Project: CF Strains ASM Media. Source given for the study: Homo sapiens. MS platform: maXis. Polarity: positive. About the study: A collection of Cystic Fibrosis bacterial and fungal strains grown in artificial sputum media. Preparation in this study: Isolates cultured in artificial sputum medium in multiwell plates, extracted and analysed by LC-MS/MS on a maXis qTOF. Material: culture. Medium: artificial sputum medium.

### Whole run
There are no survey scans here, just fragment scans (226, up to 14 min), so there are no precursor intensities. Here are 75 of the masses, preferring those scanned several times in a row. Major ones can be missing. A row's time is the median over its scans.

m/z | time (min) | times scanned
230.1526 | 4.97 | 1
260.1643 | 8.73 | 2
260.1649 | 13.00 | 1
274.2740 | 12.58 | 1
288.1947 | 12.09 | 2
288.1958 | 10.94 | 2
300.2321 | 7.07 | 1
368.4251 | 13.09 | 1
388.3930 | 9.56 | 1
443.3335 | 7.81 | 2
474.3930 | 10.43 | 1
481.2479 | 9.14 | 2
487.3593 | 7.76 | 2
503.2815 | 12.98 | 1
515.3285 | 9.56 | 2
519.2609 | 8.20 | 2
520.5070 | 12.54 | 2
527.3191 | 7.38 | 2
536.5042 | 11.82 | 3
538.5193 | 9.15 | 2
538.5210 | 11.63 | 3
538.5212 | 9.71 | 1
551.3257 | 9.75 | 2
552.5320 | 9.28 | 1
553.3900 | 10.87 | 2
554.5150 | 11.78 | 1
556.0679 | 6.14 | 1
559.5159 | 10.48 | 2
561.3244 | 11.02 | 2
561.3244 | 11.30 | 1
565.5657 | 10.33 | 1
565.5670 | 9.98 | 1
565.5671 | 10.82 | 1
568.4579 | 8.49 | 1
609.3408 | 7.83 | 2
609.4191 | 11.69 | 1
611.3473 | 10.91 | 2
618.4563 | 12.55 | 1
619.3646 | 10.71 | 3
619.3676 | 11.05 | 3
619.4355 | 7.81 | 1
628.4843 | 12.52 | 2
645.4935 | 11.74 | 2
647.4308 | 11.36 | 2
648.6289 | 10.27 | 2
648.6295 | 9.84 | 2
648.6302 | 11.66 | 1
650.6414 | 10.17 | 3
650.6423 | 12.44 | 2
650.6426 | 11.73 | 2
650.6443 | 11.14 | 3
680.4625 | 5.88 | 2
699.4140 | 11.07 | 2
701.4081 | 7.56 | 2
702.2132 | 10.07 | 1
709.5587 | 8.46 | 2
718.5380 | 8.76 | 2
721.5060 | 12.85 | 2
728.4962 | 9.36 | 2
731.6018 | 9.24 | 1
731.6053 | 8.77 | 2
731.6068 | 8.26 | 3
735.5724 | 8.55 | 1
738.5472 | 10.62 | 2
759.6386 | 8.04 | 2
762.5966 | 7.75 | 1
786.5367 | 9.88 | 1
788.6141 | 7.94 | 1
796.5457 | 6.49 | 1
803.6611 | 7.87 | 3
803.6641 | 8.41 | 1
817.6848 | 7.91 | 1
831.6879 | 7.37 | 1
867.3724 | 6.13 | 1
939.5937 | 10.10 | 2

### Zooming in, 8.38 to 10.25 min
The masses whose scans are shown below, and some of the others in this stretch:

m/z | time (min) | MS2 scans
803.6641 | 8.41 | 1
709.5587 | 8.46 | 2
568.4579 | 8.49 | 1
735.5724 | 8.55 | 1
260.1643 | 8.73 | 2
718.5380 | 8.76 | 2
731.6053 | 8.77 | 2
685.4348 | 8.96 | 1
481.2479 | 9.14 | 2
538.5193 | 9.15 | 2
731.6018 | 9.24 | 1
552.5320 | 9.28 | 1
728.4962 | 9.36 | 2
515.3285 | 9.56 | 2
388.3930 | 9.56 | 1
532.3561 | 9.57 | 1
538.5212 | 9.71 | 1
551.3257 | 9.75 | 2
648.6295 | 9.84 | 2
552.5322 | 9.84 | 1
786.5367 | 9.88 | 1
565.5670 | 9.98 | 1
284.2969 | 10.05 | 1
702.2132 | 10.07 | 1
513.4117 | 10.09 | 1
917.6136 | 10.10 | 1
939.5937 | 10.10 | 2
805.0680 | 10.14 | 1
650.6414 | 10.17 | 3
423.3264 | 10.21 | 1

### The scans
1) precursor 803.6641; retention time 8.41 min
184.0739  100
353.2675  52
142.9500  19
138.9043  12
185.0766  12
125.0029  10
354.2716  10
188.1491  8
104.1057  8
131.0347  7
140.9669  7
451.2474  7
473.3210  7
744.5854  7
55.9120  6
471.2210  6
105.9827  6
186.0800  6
Fragment formulas: 744.5854 C42H83NO7P+, 184.0739 C5H15NO4P+, 131.0347 C5H7O4+, 104.1057 C5H14NO+. Tentatively the lipid SM 40:1;O3 (C45H91N2O7P, [M+H]+). (p = 0.66)

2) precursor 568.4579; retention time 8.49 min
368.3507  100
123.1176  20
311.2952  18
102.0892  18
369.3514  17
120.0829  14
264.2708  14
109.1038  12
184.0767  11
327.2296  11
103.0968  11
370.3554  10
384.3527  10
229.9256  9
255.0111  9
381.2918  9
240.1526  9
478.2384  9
Best ion formula, uncertain: C33H62NO6+. A better scan would help confirm this. (p = 0.69)

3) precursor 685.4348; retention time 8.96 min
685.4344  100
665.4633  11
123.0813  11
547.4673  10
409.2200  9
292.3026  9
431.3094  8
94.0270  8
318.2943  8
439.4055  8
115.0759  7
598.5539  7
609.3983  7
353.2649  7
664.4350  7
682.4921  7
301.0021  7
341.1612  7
Best ion formula, uncertain: C42H63NaO4P+. Another ion of the same compound would help confirm this.

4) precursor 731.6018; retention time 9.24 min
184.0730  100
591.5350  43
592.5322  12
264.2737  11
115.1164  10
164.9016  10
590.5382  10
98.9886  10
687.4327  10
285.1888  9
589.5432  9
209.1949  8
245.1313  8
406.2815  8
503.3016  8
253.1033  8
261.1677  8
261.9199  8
Composition C41H84N2O6P+; not identified further. A better scan would help confirm this. (p = 0.91)

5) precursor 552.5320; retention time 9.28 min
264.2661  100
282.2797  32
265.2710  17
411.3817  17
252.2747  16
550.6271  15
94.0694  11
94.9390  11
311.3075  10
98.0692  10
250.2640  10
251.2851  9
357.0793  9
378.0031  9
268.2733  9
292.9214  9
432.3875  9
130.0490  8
Assigned ions: 411.3817 C26H51O3+, 282.2797 C18H36NO+. Best ion formula, uncertain: C35H70NO3+.

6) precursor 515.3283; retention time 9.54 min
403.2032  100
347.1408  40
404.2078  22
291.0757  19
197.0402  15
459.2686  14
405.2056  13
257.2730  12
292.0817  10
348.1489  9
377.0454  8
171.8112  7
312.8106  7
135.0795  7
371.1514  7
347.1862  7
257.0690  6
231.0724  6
Losses from the precursor: C4H8 to 459.2686. Peaks explained: 459.2686 C27H40O4P+, 403.2032 C23H32O4P+, 347.1408 C19H24O4P+, 291.0757 C15H16O4P+, 135.0795 C9H11O+. Ion C31H48O4P+, likely [M+H]+ of C31H47O4P; structure open. (p = 0.83).
Structure candidates for C31H47O4P [M+H]+, most likely first:
- CC(=O)CP(=O)(Oc1ccc(C(C)(C)C)cc1C(C)(C)C)Oc1ccc(C(C)(C)C)cc1C(C)(C)C (in silico), p=0.06
- CC(C)(C)c1cc2c(c(C(C)(C)C)c1)OP(=O)(O)Oc1c(cc(C(C)(C)C)cc1C(C)(C)C)CCC2, p=0.06
- other, p=0.88

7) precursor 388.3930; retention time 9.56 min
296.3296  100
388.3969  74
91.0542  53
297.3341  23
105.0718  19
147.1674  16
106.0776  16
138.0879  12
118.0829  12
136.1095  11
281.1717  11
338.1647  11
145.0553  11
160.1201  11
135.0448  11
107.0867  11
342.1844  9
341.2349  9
Assigned product ions: 296.3296 C20H42N+, 107.0867 C8H11+, 91.0542 C7H7+. Tentatively N-Benzyldimethylstearyl ammonium, CCCCCCCCCCCCCCCCCC[N+](C)(C)Cc1ccccc1 or a related isomer (C27H50N, [M]+). (p = 0.61) Class: Benzene and substituted derivatives.

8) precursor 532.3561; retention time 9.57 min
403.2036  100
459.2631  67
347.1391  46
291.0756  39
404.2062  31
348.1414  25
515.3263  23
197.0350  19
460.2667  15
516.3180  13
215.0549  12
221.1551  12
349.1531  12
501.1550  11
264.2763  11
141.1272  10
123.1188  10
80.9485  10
Comes out with scan 6, and together they fit one molecule, C31H47O4P, as [M+H]+ there and [M+NH4]+ here. The ion is then C31H51NO4P+.

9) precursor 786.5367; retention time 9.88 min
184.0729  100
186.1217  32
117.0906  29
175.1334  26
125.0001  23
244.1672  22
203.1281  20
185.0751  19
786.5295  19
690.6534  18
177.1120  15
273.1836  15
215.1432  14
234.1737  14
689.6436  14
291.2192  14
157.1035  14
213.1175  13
No formula scored well. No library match.

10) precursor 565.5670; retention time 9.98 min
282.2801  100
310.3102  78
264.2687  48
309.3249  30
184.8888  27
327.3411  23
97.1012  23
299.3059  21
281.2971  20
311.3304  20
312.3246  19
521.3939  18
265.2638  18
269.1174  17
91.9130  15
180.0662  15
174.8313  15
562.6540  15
Assigned product ions: 310.3102 C20H40NO+, 282.2801 C18H36NO+, 264.2687 C18H34N+. Best ion formula, uncertain: C36H73N2O2+. (p = 0.60).
Structure candidates for C36H72N2O2 [M+H]+, most likely first:
- N-[2-(hexadecanoylamino)ethyl]octadecanamide, CCCCCCCCCCCCCCCCCC(=O)NCCNC(=O)CCCCCCCCCCCCCCC, p=0.20
- N-[4-(hexadecanoylamino)butyl]hexadecanamide, CCCCCCCCCCCCCCCC(=O)NCCCCNC(=O)CCCCCCCCCCCCCCC, p=0.06
- other, p=0.74

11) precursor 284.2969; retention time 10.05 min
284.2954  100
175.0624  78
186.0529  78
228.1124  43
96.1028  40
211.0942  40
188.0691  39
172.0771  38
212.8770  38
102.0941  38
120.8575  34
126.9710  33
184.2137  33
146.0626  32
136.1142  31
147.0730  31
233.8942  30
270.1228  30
Best ion formula, uncertain: C18H38NO+. A better scan would help confirm this. Much of the strong signal is not assigned to this ion.

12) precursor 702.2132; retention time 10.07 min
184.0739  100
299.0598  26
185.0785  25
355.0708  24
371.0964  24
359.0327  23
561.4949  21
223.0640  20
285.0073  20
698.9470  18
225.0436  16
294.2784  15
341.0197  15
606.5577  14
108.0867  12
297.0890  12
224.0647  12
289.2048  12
Likely siloxane background ion. A better scan would help confirm this. (p = 0.93)

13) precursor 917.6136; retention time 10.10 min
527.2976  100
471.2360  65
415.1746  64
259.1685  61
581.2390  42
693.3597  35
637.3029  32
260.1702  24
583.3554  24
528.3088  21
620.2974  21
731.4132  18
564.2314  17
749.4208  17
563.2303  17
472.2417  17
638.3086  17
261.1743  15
Fragment formulas: 527.2976 C31H43O7+, 415.1746 C23H27O7+, 259.1685 C17H23O2+. Tentatively CC(C)(C)c1cc(CCC(=O)OCC(CO)(COC(=O)CCc2cc(C(C)(C)C)c(O)c(C(C)(C)C)c2)COC(=O)CCc2cc(C(C)(C)C)c(O)c(C(C)(C)C)c2)cc(C(C)(C)C)c1O (C56H84O10, [M+H]+). (p = 0.69).
Structure candidates for C56H84O10 [M+H]+, most likely first:
- CC(C)(C)c1cc(CCC(=O)OCC(CO)(COC(=O)CCc2cc(C(C)(C)C)c(O)c(C(C)(C)C)c2)COC(=O)CCc2cc(C(C)(C)C)c(O)c(C(C)(C)C)c2)cc(C(C)(C)C)c1O, p=0.69
- other, p=0.31

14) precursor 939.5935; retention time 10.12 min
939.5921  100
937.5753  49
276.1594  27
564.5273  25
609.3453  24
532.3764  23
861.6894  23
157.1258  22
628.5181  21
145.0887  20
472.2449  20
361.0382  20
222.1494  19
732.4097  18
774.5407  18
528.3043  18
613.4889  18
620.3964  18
Comes out with scan 13, and the two masses fit one molecule, C56H84O10, as [M+H]+ there and [M+Na]+ here. So this ion is probably C56H84NaO10+.

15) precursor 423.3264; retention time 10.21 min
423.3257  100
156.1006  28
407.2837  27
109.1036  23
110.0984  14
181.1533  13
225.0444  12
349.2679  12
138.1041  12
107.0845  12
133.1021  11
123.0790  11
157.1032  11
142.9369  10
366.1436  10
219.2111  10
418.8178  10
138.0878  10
Small ions: 133.1021 C10H13+. No formula scored well. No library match.

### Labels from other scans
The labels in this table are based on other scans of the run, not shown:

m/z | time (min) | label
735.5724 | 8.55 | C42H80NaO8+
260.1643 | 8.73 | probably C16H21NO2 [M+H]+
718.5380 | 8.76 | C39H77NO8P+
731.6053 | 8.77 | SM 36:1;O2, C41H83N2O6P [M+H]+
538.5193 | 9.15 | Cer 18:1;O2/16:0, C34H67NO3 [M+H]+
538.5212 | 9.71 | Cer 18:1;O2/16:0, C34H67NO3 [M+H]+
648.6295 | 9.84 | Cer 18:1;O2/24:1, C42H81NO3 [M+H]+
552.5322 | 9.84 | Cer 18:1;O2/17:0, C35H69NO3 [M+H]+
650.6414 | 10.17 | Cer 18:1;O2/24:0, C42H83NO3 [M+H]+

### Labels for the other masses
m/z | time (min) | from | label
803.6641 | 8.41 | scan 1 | tentatively SM 40:1;O3, C45H91N2O7P [M+H]+
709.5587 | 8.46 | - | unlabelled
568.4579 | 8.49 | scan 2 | tentatively C33H62NO6+
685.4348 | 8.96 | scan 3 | tentatively C42H63NaO4P+
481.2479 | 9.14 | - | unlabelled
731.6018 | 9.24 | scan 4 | probably C41H84N2O6P+
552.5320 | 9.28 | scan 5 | tentatively C35H70NO3+
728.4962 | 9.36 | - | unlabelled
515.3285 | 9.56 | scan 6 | probably C31H47O4P [M+H]+
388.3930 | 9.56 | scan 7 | tentatively N-Benzyldimethylstearyl ammonium or an isomer, C27H50N [M]+, usually a lab contaminant
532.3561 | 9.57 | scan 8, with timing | probably [M+NH4]+ of the molecule that gives 515.3285 (C31H47O4P)
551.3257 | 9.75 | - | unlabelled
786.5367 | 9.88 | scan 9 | unlabelled
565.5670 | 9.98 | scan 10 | tentatively C36H73N2O2+
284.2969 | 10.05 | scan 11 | tentatively C18H38NO+ (the spectrum may be mixed)
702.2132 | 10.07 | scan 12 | probably a siloxane background ion
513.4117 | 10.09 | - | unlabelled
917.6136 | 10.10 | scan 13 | tentatively CC(C)(C)c1cc(CCC(=O)OCC(CO)(COC(=O)CCc2cc(C(C)(C)C)c(O)c(C(C)(C)C)c2)COC(=O)CCc2cc(C(C)(C)C)c(O)c(C(C)(C)C)c2)cc(C(C)(C)C)c1O, C56H84O10 [M+H]+, usually a lab contaminant
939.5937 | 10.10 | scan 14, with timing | probably [M+Na]+ of the molecule that gives 917.6136 (C56H84O10), usually a lab contaminant
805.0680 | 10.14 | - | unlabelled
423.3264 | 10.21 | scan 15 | unlabelled

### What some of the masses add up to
- At 9.56 min, 2 masses probably come from one molecule, C31H47O4P: 515.3285 [M+H]+ and 532.3561 [M+NH4]+.
- At 10.10 min, 2 masses probably come from one molecule, tentatively CC(C)(C)c1cc(CCC(=O)OCC(CO)(COC(=O)CCc2cc(C(C)(C)C)c(O)c(C(C)(C)C)c2)COC(=O)CCc2cc(C(C)(C)C)c(O)c(C(C)(C)C)c2)cc(C(C)(C)C)c1O (C56H84O10), usually a lab contaminant: 917.6136 [M+H]+ and 939.5937 [M+Na]+.